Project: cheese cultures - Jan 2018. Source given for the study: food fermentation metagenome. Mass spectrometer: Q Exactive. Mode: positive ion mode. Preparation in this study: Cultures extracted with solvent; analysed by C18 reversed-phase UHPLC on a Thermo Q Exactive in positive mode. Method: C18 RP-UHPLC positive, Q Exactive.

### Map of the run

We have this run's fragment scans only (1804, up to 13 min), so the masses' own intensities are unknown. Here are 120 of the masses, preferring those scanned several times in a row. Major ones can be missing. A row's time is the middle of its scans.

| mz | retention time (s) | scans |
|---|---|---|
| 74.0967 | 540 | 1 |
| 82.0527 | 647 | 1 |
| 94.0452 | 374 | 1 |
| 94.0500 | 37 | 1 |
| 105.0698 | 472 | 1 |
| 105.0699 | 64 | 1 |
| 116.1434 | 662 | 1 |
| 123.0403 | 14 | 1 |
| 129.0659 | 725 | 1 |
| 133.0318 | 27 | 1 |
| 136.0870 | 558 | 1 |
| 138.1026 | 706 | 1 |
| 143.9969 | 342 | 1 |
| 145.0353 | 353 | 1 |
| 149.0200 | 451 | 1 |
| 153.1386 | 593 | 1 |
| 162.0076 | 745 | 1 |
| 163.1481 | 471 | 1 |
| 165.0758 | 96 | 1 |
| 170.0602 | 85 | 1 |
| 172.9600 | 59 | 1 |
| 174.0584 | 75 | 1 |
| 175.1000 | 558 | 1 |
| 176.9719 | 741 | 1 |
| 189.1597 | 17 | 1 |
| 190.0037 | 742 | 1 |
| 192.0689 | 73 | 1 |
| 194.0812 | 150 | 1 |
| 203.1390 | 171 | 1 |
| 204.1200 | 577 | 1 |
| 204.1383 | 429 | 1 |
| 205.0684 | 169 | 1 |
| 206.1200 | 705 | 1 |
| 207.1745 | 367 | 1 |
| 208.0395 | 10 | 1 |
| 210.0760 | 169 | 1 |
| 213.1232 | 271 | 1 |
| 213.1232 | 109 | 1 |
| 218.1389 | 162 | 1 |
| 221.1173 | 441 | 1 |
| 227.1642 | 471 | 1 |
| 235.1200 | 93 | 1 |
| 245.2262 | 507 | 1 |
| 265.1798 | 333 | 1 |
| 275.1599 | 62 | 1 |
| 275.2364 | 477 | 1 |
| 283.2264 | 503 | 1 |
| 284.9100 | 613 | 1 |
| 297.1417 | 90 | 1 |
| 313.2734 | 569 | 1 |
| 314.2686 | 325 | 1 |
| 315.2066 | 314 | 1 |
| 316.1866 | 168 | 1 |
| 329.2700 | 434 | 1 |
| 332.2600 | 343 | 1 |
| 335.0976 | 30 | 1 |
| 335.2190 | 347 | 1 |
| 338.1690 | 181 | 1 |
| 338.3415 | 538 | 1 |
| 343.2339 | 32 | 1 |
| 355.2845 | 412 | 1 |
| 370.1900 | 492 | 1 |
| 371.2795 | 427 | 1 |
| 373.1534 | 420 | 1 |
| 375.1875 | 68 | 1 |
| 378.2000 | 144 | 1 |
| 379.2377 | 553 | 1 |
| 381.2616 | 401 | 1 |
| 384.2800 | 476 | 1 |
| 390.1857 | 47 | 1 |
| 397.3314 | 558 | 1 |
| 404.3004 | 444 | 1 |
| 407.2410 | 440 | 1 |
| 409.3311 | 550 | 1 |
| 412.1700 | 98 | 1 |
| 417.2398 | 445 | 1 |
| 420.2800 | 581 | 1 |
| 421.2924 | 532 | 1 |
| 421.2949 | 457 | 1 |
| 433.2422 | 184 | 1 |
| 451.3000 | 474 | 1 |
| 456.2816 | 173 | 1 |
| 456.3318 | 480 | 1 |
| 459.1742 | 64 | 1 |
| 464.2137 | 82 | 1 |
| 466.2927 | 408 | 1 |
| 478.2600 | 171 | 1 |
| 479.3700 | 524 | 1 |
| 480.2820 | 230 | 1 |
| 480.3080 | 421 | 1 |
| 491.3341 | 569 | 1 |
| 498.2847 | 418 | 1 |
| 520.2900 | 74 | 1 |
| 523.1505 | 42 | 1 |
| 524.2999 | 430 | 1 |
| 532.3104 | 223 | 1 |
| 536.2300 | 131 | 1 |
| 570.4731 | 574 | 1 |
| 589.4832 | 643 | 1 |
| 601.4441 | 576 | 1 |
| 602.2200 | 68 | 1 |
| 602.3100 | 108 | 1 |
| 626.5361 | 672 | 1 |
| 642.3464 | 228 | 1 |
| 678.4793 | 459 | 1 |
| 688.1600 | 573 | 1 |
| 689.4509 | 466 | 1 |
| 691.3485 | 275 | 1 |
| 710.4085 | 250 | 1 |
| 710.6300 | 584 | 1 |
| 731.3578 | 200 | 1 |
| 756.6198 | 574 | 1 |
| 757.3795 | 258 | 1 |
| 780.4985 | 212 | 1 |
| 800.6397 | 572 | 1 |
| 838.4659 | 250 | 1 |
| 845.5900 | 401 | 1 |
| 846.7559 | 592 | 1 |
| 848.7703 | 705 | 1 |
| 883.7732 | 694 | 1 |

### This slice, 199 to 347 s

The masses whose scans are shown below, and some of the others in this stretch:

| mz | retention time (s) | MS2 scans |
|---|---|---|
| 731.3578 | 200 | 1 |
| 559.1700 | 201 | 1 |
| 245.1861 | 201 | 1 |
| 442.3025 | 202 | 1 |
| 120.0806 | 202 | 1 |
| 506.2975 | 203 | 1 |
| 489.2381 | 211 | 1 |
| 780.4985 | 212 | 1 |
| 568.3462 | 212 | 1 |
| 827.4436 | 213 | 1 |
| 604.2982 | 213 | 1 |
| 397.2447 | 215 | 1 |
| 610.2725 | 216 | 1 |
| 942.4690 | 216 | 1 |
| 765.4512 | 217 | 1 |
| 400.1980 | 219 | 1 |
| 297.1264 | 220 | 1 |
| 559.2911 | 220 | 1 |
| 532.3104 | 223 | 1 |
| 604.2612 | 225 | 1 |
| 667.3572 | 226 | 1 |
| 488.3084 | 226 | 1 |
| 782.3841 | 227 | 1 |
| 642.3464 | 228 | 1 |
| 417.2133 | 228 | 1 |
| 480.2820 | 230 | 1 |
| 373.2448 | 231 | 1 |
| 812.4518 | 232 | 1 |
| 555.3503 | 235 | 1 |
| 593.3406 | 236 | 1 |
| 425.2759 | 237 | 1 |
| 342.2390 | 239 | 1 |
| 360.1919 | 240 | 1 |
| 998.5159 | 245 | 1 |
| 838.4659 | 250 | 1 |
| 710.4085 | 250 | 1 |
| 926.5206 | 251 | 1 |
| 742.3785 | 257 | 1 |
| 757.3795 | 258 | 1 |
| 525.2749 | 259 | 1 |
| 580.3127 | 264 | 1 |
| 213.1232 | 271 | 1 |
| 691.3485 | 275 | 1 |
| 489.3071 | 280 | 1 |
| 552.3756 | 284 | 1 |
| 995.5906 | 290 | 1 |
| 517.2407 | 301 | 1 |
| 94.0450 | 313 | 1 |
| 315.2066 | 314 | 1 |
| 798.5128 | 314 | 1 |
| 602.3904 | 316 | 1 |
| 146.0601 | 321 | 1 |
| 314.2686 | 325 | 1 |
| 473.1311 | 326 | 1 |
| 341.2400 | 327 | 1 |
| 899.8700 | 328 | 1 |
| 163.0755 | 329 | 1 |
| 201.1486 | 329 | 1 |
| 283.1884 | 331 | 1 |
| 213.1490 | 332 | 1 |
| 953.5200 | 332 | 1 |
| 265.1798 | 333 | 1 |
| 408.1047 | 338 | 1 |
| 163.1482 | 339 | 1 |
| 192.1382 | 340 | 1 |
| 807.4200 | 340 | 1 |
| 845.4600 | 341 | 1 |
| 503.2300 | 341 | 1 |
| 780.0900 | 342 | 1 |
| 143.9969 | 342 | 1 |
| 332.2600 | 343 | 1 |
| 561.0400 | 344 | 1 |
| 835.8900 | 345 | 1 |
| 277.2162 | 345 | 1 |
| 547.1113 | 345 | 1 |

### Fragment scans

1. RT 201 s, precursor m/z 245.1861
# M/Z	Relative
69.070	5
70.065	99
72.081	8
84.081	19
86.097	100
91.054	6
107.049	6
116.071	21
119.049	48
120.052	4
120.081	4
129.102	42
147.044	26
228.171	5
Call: Ion C12H25N2O3+, likely [M+H]+ of C12H24N2O3; structure open. Estimated probability 0.95.
Peak assignments:
  69.070 = C5H9+
  70.065 = C4H8N+
  72.081 = C4H10N+
  84.081 = C5H10N+
  86.097 = C5H12N+
  91.054 = C7H7+
  107.049 = C7H7O+
  116.071 = C5H10NO2+
  119.049 = C8H7O+
  120.081 = C8H10N+
  129.102 = C6H13N2O+
Structure candidates for C12H24N2O3 [M+H]+, most likely first:
  H-Leu-Ile-OH, CCC(C)C(NC(=O)C(N)CC(C)C)C(=O)O (0.06)
  Isoleucylisoleucine, CCC(C)C(N)C(=O)NC(C(=O)O)C(C)CC (0.05)
  H-Ile-Leu-OH, CCC(C)C(N)C(=O)NC(CC(C)C)C(=O)O (0.03)
  something else (0.86)

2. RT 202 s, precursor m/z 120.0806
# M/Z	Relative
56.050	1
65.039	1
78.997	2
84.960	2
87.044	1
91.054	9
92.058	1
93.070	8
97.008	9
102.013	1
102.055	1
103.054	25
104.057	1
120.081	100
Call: Ion formula C8H10N+; adduct and structure open. Possibly formed in the source. Estimated probability 1.00.
Peak assignments:
  91.054 = C7H7+ (CH3N lost)
  93.070 = C7H9+ (HCN lost)
  103.054 = C8H7+ (NH3 lost)
  120.081 = precursor

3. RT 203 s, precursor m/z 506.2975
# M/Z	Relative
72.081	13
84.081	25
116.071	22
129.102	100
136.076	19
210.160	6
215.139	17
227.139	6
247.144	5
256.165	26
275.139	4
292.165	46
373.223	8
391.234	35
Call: Ion C25H40N5O6+, likely [M+H]+ of C25H39N5O6; structure open. Estimated probability 0.99.
Peak assignments:
  72.081 = C4H10N+
  84.081 = C5H10N+
  116.071 = C5H10NO2+
  129.102 = C6H13N2O+
  136.076 = C8H10NO+
  210.160 = C11H20N3O+
  215.139 = C10H19N2O3+
  227.139 = C11H19N2O3+
  247.144 = C14H19N2O2+
  256.165 = C12H22N3O3+
  275.139 = C15H19N2O3+
  292.165 = C15H22N3O3+
  373.223 = C20H29N4O3+
  391.234 = C20H31N4O4+
Structure candidates for C25H39N5O6 [M+H]+, most likely first:
  CC(C)C(NC(=O)C(CCCCN)NC(=O)C(N)Cc1ccc(O)cc1)C(=O)N1CCCC1C(=O)O (in silico) (0.22)
  something else (0.78)

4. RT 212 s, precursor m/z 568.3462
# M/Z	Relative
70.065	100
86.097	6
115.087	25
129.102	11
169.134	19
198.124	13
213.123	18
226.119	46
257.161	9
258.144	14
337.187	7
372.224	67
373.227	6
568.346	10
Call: [M+H]+ of C26H45N7O7; probably CC(C)C(NC(=O)C1CCCN1)C(=O)N1CCCC1C(=O)NC(CCC(N)=O)C(=O)NC(CCCCN)C(=O)O or a near isomer. Estimated probability 0.74. Class: Polypeptides.
Peak assignments:
  70.065 = C4H8N+
  86.097 = C5H12N+
  115.087 = C5H11N2O+
  129.102 = C6H13N2O+
  169.134 = C9H17N2O+
  198.124 = C9H16N3O2+
  213.123 = C10H17N2O3+
  226.119 = C10H16N3O3+
  257.161 = C11H21N4O3+
  258.144 = C11H20N3O4+
  337.187 = C16H25N4O4+
  372.224 = C16H30N5O5+
  568.346 = precursor

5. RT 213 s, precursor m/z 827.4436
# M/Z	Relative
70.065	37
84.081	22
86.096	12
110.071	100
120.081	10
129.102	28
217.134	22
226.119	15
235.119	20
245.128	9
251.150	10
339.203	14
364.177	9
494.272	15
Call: Fragments with one fitting formula: 129.102 C6H13N2O+, 120.081 C8H10N+, 110.071 C5H8N3+, 86.096 C5H12N+, 84.081 C5H10N+, 70.065 C4H8N+. Possible markers: 110.071 (histidine immonium), 84.081 (lysine or pipecolate immonium), 70.065 (proline immonium). No formula scored well. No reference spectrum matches.

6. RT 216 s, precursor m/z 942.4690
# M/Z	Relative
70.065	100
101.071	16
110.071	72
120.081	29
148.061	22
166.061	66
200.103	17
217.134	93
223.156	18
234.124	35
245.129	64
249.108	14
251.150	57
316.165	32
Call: Fragments with one fitting formula: 148.061 C5H10NO4+, 120.081 C8H10N+, 110.071 C5H8N3+, 101.071 C4H9N2O+, 70.065 C4H8N+. Possible markers: 120.081 (phenylalanine immonium), 110.071 (histidine immonium), 70.065 (proline immonium). No formula scored well. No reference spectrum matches.

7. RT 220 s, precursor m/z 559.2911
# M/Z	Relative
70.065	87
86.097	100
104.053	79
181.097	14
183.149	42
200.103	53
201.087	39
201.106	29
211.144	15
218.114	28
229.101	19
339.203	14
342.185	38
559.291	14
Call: Tentatively CCC(C)C(NC(=O)C1CCCN1C(=O)C(N)CCSC)C(=O)NC(CCC(N)=O)C(=O)NC(C)C(=O)O or a related isomer (C24H42N6O7S, [M+H]+). Estimated probability 0.52. Class: Polypeptides.
Peak assignments:
  70.065 = C4H8N+
  86.097 = C5H12N+
  104.053 = C4H10NS+
  181.097 = C9H13N2O2+
  183.149 = C10H19N2O+
  200.103 = C8H14N3O3+
  201.087 = C8H13N2O4+
  201.106 = C9H17N2OS+
  211.144 = C11H19N2O2+
  218.114 = C8H16N3O4+
  339.203 = C16H27N4O4+
  342.185 = C16H28N3O3S+
  559.291 = precursor
Structure candidates for C24H42N6O7S [M+H]+, most likely first:
  CCC(C)C(NC(=O)C1CCCN1C(=O)C(N)CCSC)C(=O)NC(CCC(N)=O)C(=O)NC(C)C(=O)O (0.28)
  something else (0.72)

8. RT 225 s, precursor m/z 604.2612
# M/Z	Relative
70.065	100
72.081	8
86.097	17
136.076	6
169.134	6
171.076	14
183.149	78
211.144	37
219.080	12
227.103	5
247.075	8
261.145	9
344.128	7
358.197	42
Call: Fragments with one fitting formula: 171.076 C7H11N2O3+, 169.134 C9H17N2O+, 136.076 C8H10NO+, 86.097 C5H12N+, 72.081 C4H10N+, 70.065 C4H8N+. Possible markers: 86.097 (leucine or isoleucine immonium), 70.065 (proline immonium). Ranked ion formulas (unconfirmed): C28H38N5O10+ 0.12. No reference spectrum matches.

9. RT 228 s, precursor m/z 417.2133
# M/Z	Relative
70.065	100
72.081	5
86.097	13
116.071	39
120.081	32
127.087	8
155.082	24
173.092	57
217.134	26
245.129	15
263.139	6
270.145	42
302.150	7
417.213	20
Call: Tentatively NC(Cc1ccccc1)C(=O)N1CCCC1C(=O)NCC(=O)N1CCCC1C(=O)O or a related isomer (C21H28N4O5, [M+H]+). Estimated probability 0.59. Class: Polypeptides.
Peak assignments:
  70.065 = C4H8N+
  72.081 = C4H10N+
  86.097 = C5H12N+
  116.071 = C5H10NO2+
  120.081 = C8H10N+
  127.087 = C6H11N2O+
  155.082 = C7H11N2O2+
  173.092 = C7H13N2O3+
  217.134 = C13H17N2O+
  245.129 = C14H17N2O2+
  263.139 = C14H19N2O3+
  270.145 = C12H20N3O4+
  302.150 = C16H20N3O3+
  417.213 = precursor

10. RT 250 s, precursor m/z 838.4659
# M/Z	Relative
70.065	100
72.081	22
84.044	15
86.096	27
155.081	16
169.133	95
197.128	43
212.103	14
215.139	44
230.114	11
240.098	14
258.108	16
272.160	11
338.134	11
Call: Tentatively CC(C)CC(NC(=O)C(NC(=O)C1CCCN1C(=O)C(CCC(=O)O)NC(=O)C(N)CCC(N)=O)C(C)C)C(=O)NCC(=O)N1CCCC1C(=O)NC(C(=O)O)C(C)C or a related isomer (C38H63N9O12, [M+H]+). Estimated probability 0.52. Class: Polypeptides.
Peak assignments:
  70.065 = C4H8N+
  72.081 = C4H10N+
  84.044 = C4H6NO+
  86.096 = C5H12N+
  155.081 = C7H11N2O2+
  169.133 = C9H17N2O+
  197.128 = C10H17N2O2+
  212.103 = C9H14N3O3+
  215.139 = C10H19N2O3+
  230.114 = C9H16N3O4+
  240.098 = C10H14N3O4+
  258.108 = C10H16N3O5+
  272.160 = C12H22N3O4+
  338.134 = C15H20N3O6+
Structure candidates for C38H63N9O12 [M+H]+, most likely first:
  CC(C)CC(NC(=O)C(NC(=O)C1CCCN1C(=O)C(CCC(=O)O)NC(=O)C(N)CCC(N)=O)C(C)C)C(=O)NCC(=O)N1CCCC1C(=O)NC(C(=O)O)C(C)C (0.34)
  something else (0.66)

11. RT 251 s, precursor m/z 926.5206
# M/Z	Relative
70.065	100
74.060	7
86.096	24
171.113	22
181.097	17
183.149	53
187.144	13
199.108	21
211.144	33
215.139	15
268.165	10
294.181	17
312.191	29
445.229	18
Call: Fragments with one fitting formula: 171.113 C8H15N2O2+, 86.096 C5H12N+, 74.060 C3H8NO+, 70.065 C4H8N+. Possible markers: 86.096 (leucine or isoleucine immonium), 70.065 (proline immonium). No formula scored well. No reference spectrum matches.

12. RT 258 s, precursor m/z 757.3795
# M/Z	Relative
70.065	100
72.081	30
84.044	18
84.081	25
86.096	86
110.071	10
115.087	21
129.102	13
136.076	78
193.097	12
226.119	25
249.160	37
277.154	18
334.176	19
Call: Fragments with one fitting formula: 136.076 C8H10NO+, 129.102 C6H13N2O+, 115.087 C5H11N2O+, 110.071 C5H8N3+, 86.096 C5H12N+, 84.081 C5H10N+, 84.044 C4H6NO+, 72.081 C4H10N+, 70.065 C4H8N+. Possible markers: 136.076 (tyrosine immonium), 86.096 (leucine or isoleucine immonium), 84.081 (lysine or pipecolate immonium). No formula scored well. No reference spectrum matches.

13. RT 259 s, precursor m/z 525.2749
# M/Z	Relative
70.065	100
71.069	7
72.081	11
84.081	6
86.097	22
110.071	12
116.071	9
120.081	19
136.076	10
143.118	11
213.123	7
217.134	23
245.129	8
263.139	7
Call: Fragments with one fitting formula: 143.118 C7H15N2O+, 136.076 C8H10NO+, 120.081 C8H10N+, 116.071 C5H10NO2+, 110.071 C5H8N3+, 86.097 C5H12N+, 84.081 C5H10N+, 72.081 C4H10N+, 70.065 C4H8N+. Possible markers: 120.081 (phenylalanine immonium), 86.097 (leucine or isoleucine immonium), 70.065 (proline immonium). No formula scored well. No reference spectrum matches.

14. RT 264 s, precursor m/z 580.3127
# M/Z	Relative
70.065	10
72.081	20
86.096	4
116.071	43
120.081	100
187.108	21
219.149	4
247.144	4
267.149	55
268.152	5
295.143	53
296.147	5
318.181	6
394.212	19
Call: [M+H]+ of C31H41N5O6; probably CC(NC(=O)C(NC(=O)C(Cc1ccccc1)NC(=O)C(N)Cc1ccccc1)C(C)C)C(=O)N1CCCC1C(=O)O or a near isomer. Estimated probability 0.75. Class: Polypeptides.
Peak assignments:
  70.065 = C4H8N+
  72.081 = C4H10N+
  86.096 = C5H12N+
  116.071 = C5H10NO2+
  120.081 = C8H10N+
  187.108 = C8H15N2O3+
  267.149 = C17H19N2O+
  295.143 = C18H19N2O2+
  318.181 = C17H24N3O3+
  394.212 = C23H28N3O3+

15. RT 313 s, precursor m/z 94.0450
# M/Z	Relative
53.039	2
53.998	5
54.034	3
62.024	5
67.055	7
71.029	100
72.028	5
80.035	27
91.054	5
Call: No formula scored well. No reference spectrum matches.

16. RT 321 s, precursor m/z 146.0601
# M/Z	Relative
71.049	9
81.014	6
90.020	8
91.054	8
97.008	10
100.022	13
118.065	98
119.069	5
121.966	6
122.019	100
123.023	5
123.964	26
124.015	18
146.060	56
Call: Ion formula C9H8NO+; adduct and structure open. Possibly formed in the source.

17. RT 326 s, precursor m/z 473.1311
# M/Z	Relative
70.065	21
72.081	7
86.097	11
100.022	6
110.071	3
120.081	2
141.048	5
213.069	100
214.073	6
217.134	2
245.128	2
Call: Fragments with one fitting formula: 86.097 C5H12N+, 72.081 C4H10N+, 70.065 C4H8N+. Possible markers: 70.065 (proline immonium). Ranked ion formulas (unconfirmed): C22H25N4O4S2+ 0.21. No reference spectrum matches.

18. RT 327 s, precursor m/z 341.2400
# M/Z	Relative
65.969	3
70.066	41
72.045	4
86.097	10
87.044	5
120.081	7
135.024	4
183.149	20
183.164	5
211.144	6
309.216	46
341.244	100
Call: Fragments with one fitting formula: 120.081 C8H10N+, 87.044 C4H7O2+, 86.097 C5H12N+, 72.045 C3H6NO+, 70.066 C4H8N+. Possible markers: 86.097 (leucine or isoleucine immonium), 70.066 (proline immonium). No formula scored well. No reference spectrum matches.

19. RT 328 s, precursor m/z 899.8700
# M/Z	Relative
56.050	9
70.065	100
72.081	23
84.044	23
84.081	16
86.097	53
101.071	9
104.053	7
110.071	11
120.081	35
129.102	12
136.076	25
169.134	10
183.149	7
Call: Fragments with one fitting formula: 169.134 C9H17N2O+, 136.076 C8H10NO+, 129.102 C6H13N2O+, 120.081 C8H10N+, 110.071 C5H8N3+, 101.071 C4H9N2O+, 86.097 C5H12N+, 84.081 C5H10N+, 84.044 C4H6NO+, 72.081 C4H10N+, 70.065 C4H8N+, 56.050 C3H6N+. Possible markers: 136.076 (tyrosine immonium), 120.081 (phenylalanine immonium), 86.097 (leucine or isoleucine immonium). No formula scored well. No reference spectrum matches.

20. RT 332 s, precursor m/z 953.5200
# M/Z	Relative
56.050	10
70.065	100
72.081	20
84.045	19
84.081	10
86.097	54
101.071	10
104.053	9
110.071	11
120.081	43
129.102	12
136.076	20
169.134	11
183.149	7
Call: Fragments with one fitting formula: 169.134 C9H17N2O+, 136.076 C8H10NO+, 129.102 C6H13N2O+, 120.081 C8H10N+, 110.071 C5H8N3+, 101.071 C4H9N2O+, 86.097 C5H12N+, 84.081 C5H10N+, 84.045 C4H6NO+, 72.081 C4H10N+, 70.065 C4H8N+, 56.050 C3H6N+. Possible markers: 136.076 (tyrosine immonium), 120.081 (phenylalanine immonium), 86.097 (leucine or isoleucine immonium). No formula scored well. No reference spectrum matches.

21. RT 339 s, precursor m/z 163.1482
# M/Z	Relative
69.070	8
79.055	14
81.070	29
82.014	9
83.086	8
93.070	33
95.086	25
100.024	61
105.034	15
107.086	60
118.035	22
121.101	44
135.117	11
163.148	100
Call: Ion formula C12H19+; adduct and structure open. Estimated probability 0.98.
Peak assignments:
  69.070 = C5H9+ (C7H10 lost)
  79.055 = C6H7+ (C6H12 lost)
  81.070 = C6H9+ (C6H10 lost)
  83.086 = C6H11+ (C6H8 lost)
  93.070 = C7H9+ (C5H10 lost)
  95.086 = C7H11+ (C5H8 lost)
  107.086 = C8H11+ (C4H8 lost)
  121.101 = C9H13+ (C3H6 lost)
  135.117 = C10H15+ (C2H4 lost)
  163.148 = precursor

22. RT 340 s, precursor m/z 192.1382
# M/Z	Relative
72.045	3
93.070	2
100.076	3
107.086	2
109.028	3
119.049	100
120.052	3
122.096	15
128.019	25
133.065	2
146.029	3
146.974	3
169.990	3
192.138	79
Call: Likely DEET, CCN(CC)C(=O)c1cccc(C)c1 (C12H17NO, [M+H]+). Estimated probability 0.87.
Peak assignments:
  119.049 = C8H7O+ (*C(=O)c1cccc(C)c1)
  122.096 = C8H12N+ (C4H6O lost)
  192.138 = precursor
Structure candidates for C12H17NO [M+H]+, most likely first:
  DEET, CCN(CC)C(=O)c1cccc(C)c1 (0.87)
  N,N-diethyl-4-methylbenzamide, CCN(CC)C(=O)c1ccc(C)cc1 (0.04)
  something else (0.09)

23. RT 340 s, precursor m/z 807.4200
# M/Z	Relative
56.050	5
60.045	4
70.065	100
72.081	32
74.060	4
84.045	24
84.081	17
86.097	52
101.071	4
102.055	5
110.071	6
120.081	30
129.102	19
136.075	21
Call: Fragments with one fitting formula: 136.075 C8H10NO+, 129.102 C6H13N2O+, 120.081 C8H10N+, 110.071 C5H8N3+, 86.097 C5H12N+, 84.081 C5H10N+, 84.045 C4H6NO+, 72.081 C4H10N+, 70.065 C4H8N+. Possible markers: 136.075 (tyrosine immonium), 120.081 (phenylalanine immonium), 86.097 (leucine or isoleucine immonium). No formula scored well. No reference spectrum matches.

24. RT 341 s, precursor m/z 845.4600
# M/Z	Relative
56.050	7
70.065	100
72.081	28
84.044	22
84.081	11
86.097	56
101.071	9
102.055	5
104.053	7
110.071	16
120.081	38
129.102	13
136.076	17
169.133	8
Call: Fragments with one fitting formula: 169.133 C9H17N2O+, 136.076 C8H10NO+, 129.102 C6H13N2O+, 120.081 C8H10N+, 110.071 C5H8N3+, 102.055 C4H8NO2+, 101.071 C4H9N2O+, 86.097 C5H12N+, 84.081 C5H10N+, 84.044 C4H6NO+, 72.081 C4H10N+, 70.065 C4H8N+, 56.050 C3H6N+. Possible markers: 136.076 (tyrosine immonium), 120.081 (phenylalanine immonium), 110.071 (histidine immonium). No formula scored well. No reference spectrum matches.

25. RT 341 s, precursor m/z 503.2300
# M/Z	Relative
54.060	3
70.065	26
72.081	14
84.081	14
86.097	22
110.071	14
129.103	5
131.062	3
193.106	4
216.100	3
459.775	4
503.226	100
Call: Fragments with one fitting formula: 129.103 C6H13N2O+, 110.071 C5H8N3+, 86.097 C5H12N+, 84.081 C5H10N+, 72.081 C4H10N+, 70.065 C4H8N+. Possible markers: 110.071 (histidine immonium), 86.097 (leucine or isoleucine immonium), 84.081 (lysine or pipecolate immonium). No formula scored well. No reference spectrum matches.

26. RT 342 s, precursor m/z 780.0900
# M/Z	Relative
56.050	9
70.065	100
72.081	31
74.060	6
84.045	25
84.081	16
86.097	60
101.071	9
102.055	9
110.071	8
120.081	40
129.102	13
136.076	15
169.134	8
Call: Fragments with one fitting formula: 169.134 C9H17N2O+, 136.076 C8H10NO+, 129.102 C6H13N2O+, 120.081 C8H10N+, 110.071 C5H8N3+, 102.055 C4H8NO2+, 101.071 C4H9N2O+, 86.097 C5H12N+, 84.081 C5H10N+, 84.045 C4H6NO+, 74.060 C3H8NO+, 72.081 C4H10N+, 70.065 C4H8N+, 56.050 C3H6N+. Possible markers: 120.081 (phenylalanine immonium), 86.097 (leucine or isoleucine immonium), 84.081 (lysine or pipecolate immonium). No formula scored well. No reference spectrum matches.

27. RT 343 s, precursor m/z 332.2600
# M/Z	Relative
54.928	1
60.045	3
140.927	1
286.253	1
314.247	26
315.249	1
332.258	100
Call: Ion formula probably C21H34NO2+. This scan alone may not settle the call. Estimated probability 0.79.
Peak assignments:
  60.045 = C2H6NO+
  286.253 = C20H32N+ (CH2O2 lost)
  314.247 = C21H32NO+ (H2O lost)
  332.258 = precursor

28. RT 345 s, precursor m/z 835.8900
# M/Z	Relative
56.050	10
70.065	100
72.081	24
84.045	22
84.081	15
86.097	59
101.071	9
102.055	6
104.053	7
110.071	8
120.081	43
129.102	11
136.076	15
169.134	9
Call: Fragments with one fitting formula: 169.134 C9H17N2O+, 136.076 C8H10NO+, 129.102 C6H13N2O+, 120.081 C8H10N+, 110.071 C5H8N3+, 102.055 C4H8NO2+, 101.071 C4H9N2O+, 86.097 C5H12N+, 84.081 C5H10N+, 84.045 C4H6NO+, 72.081 C4H10N+, 70.065 C4H8N+, 56.050 C3H6N+. Possible markers: 120.081 (phenylalanine immonium), 86.097 (leucine or isoleucine immonium), 84.045 (glutamate or glutamine fragment). No formula scored well. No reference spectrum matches.

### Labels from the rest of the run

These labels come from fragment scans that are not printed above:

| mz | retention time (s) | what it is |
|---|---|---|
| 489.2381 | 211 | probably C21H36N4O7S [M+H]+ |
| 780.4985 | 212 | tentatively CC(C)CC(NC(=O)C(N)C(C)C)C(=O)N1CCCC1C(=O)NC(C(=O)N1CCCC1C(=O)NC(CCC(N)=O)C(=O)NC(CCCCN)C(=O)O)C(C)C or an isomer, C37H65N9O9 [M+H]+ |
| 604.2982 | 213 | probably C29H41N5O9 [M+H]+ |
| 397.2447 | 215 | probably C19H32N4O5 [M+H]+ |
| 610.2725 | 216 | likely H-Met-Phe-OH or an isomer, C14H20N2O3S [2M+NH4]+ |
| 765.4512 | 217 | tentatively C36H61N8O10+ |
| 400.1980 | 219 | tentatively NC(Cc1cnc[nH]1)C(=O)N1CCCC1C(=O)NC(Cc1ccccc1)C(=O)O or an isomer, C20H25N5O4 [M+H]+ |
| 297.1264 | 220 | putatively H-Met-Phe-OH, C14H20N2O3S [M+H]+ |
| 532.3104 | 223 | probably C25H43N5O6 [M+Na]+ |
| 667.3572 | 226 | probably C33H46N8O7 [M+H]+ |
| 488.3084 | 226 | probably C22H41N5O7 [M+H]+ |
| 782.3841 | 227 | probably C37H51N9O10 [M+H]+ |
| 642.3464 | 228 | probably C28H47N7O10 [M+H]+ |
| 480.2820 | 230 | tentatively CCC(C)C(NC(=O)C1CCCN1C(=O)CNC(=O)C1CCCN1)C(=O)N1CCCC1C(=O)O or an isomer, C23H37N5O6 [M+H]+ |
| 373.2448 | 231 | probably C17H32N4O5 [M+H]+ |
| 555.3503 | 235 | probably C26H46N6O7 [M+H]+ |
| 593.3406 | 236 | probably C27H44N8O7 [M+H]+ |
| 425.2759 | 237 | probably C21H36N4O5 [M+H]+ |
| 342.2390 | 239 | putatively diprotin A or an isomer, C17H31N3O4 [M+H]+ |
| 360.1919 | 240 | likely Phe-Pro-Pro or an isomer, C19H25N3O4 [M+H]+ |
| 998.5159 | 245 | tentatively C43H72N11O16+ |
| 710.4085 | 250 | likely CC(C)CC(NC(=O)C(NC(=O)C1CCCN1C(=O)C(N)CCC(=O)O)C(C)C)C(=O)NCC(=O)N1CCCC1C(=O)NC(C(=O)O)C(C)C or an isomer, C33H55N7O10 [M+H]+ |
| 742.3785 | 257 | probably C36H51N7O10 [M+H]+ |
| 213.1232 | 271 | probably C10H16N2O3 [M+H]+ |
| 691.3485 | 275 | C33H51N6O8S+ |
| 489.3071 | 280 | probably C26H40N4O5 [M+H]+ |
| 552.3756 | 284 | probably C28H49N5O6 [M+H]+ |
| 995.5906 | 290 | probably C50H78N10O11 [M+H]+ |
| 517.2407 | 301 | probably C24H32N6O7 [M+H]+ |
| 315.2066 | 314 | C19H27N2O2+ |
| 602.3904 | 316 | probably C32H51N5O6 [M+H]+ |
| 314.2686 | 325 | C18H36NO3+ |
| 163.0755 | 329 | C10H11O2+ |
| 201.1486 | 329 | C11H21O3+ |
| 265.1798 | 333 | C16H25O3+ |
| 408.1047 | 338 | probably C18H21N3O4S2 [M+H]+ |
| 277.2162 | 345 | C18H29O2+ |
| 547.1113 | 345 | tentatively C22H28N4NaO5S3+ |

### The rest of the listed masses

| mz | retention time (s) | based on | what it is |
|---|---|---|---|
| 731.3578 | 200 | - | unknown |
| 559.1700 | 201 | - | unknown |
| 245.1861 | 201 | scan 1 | probably C12H24N2O3 [M+H]+ |
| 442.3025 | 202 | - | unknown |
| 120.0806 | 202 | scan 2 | C8H10N+ |
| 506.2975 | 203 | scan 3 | probably C25H39N5O6 [M+H]+ |
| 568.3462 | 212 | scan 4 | likely CC(C)C(NC(=O)C1CCCN1)C(=O)N1CCCC1C(=O)NC(CCC(N)=O)C(=O)NC(CCCCN)C(=O)O or an isomer, C26H45N7O7 [M+H]+ |
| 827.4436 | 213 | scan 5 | unknown |
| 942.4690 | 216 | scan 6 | unknown |
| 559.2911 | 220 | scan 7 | tentatively CCC(C)C(NC(=O)C1CCCN1C(=O)C(N)CCSC)C(=O)NC(CCC(N)=O)C(=O)NC(C)C(=O)O or an isomer, C24H42N6O7S [M+H]+ |
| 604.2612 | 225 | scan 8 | unknown |
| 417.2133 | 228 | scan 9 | tentatively NC(Cc1ccccc1)C(=O)N1CCCC1C(=O)NCC(=O)N1CCCC1C(=O)O or an isomer, C21H28N4O5 [M+H]+ |
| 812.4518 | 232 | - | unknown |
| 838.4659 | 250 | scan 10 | tentatively CC(C)CC(NC(=O)C(NC(=O)C1CCCN1C(=O)C(CCC(=O)O)NC(=O)C(N)CCC(N)=O)C(C)C)C(=O)NCC(=O)N1CCCC1C(=O)NC(C(=O)O)C(C)C or an isomer, C38H63N9O12 [M+H]+ |
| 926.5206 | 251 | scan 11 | unknown |
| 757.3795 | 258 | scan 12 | unknown |
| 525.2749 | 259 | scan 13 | unknown |
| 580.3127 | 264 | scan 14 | likely CC(NC(=O)C(NC(=O)C(Cc1ccccc1)NC(=O)C(N)Cc1ccccc1)C(C)C)C(=O)N1CCCC1C(=O)O or an isomer, C31H41N5O6 [M+H]+ |
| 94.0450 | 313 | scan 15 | unknown |
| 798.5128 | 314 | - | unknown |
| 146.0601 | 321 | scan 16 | probably C9H8NO+ |
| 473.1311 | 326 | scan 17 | unknown |
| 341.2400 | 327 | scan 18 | unknown |
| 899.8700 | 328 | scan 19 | unknown |
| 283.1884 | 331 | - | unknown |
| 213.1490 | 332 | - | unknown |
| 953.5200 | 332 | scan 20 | unknown |
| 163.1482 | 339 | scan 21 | C12H19+ |
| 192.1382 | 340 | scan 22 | likely DEET, C12H17NO [M+H]+ |
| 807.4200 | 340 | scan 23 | unknown |
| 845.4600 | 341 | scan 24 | unknown |
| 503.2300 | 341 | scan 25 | unknown |
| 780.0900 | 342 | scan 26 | unknown |
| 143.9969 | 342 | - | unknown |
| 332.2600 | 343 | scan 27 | tentatively C21H34NO2+ |
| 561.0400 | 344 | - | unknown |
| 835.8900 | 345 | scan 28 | unknown |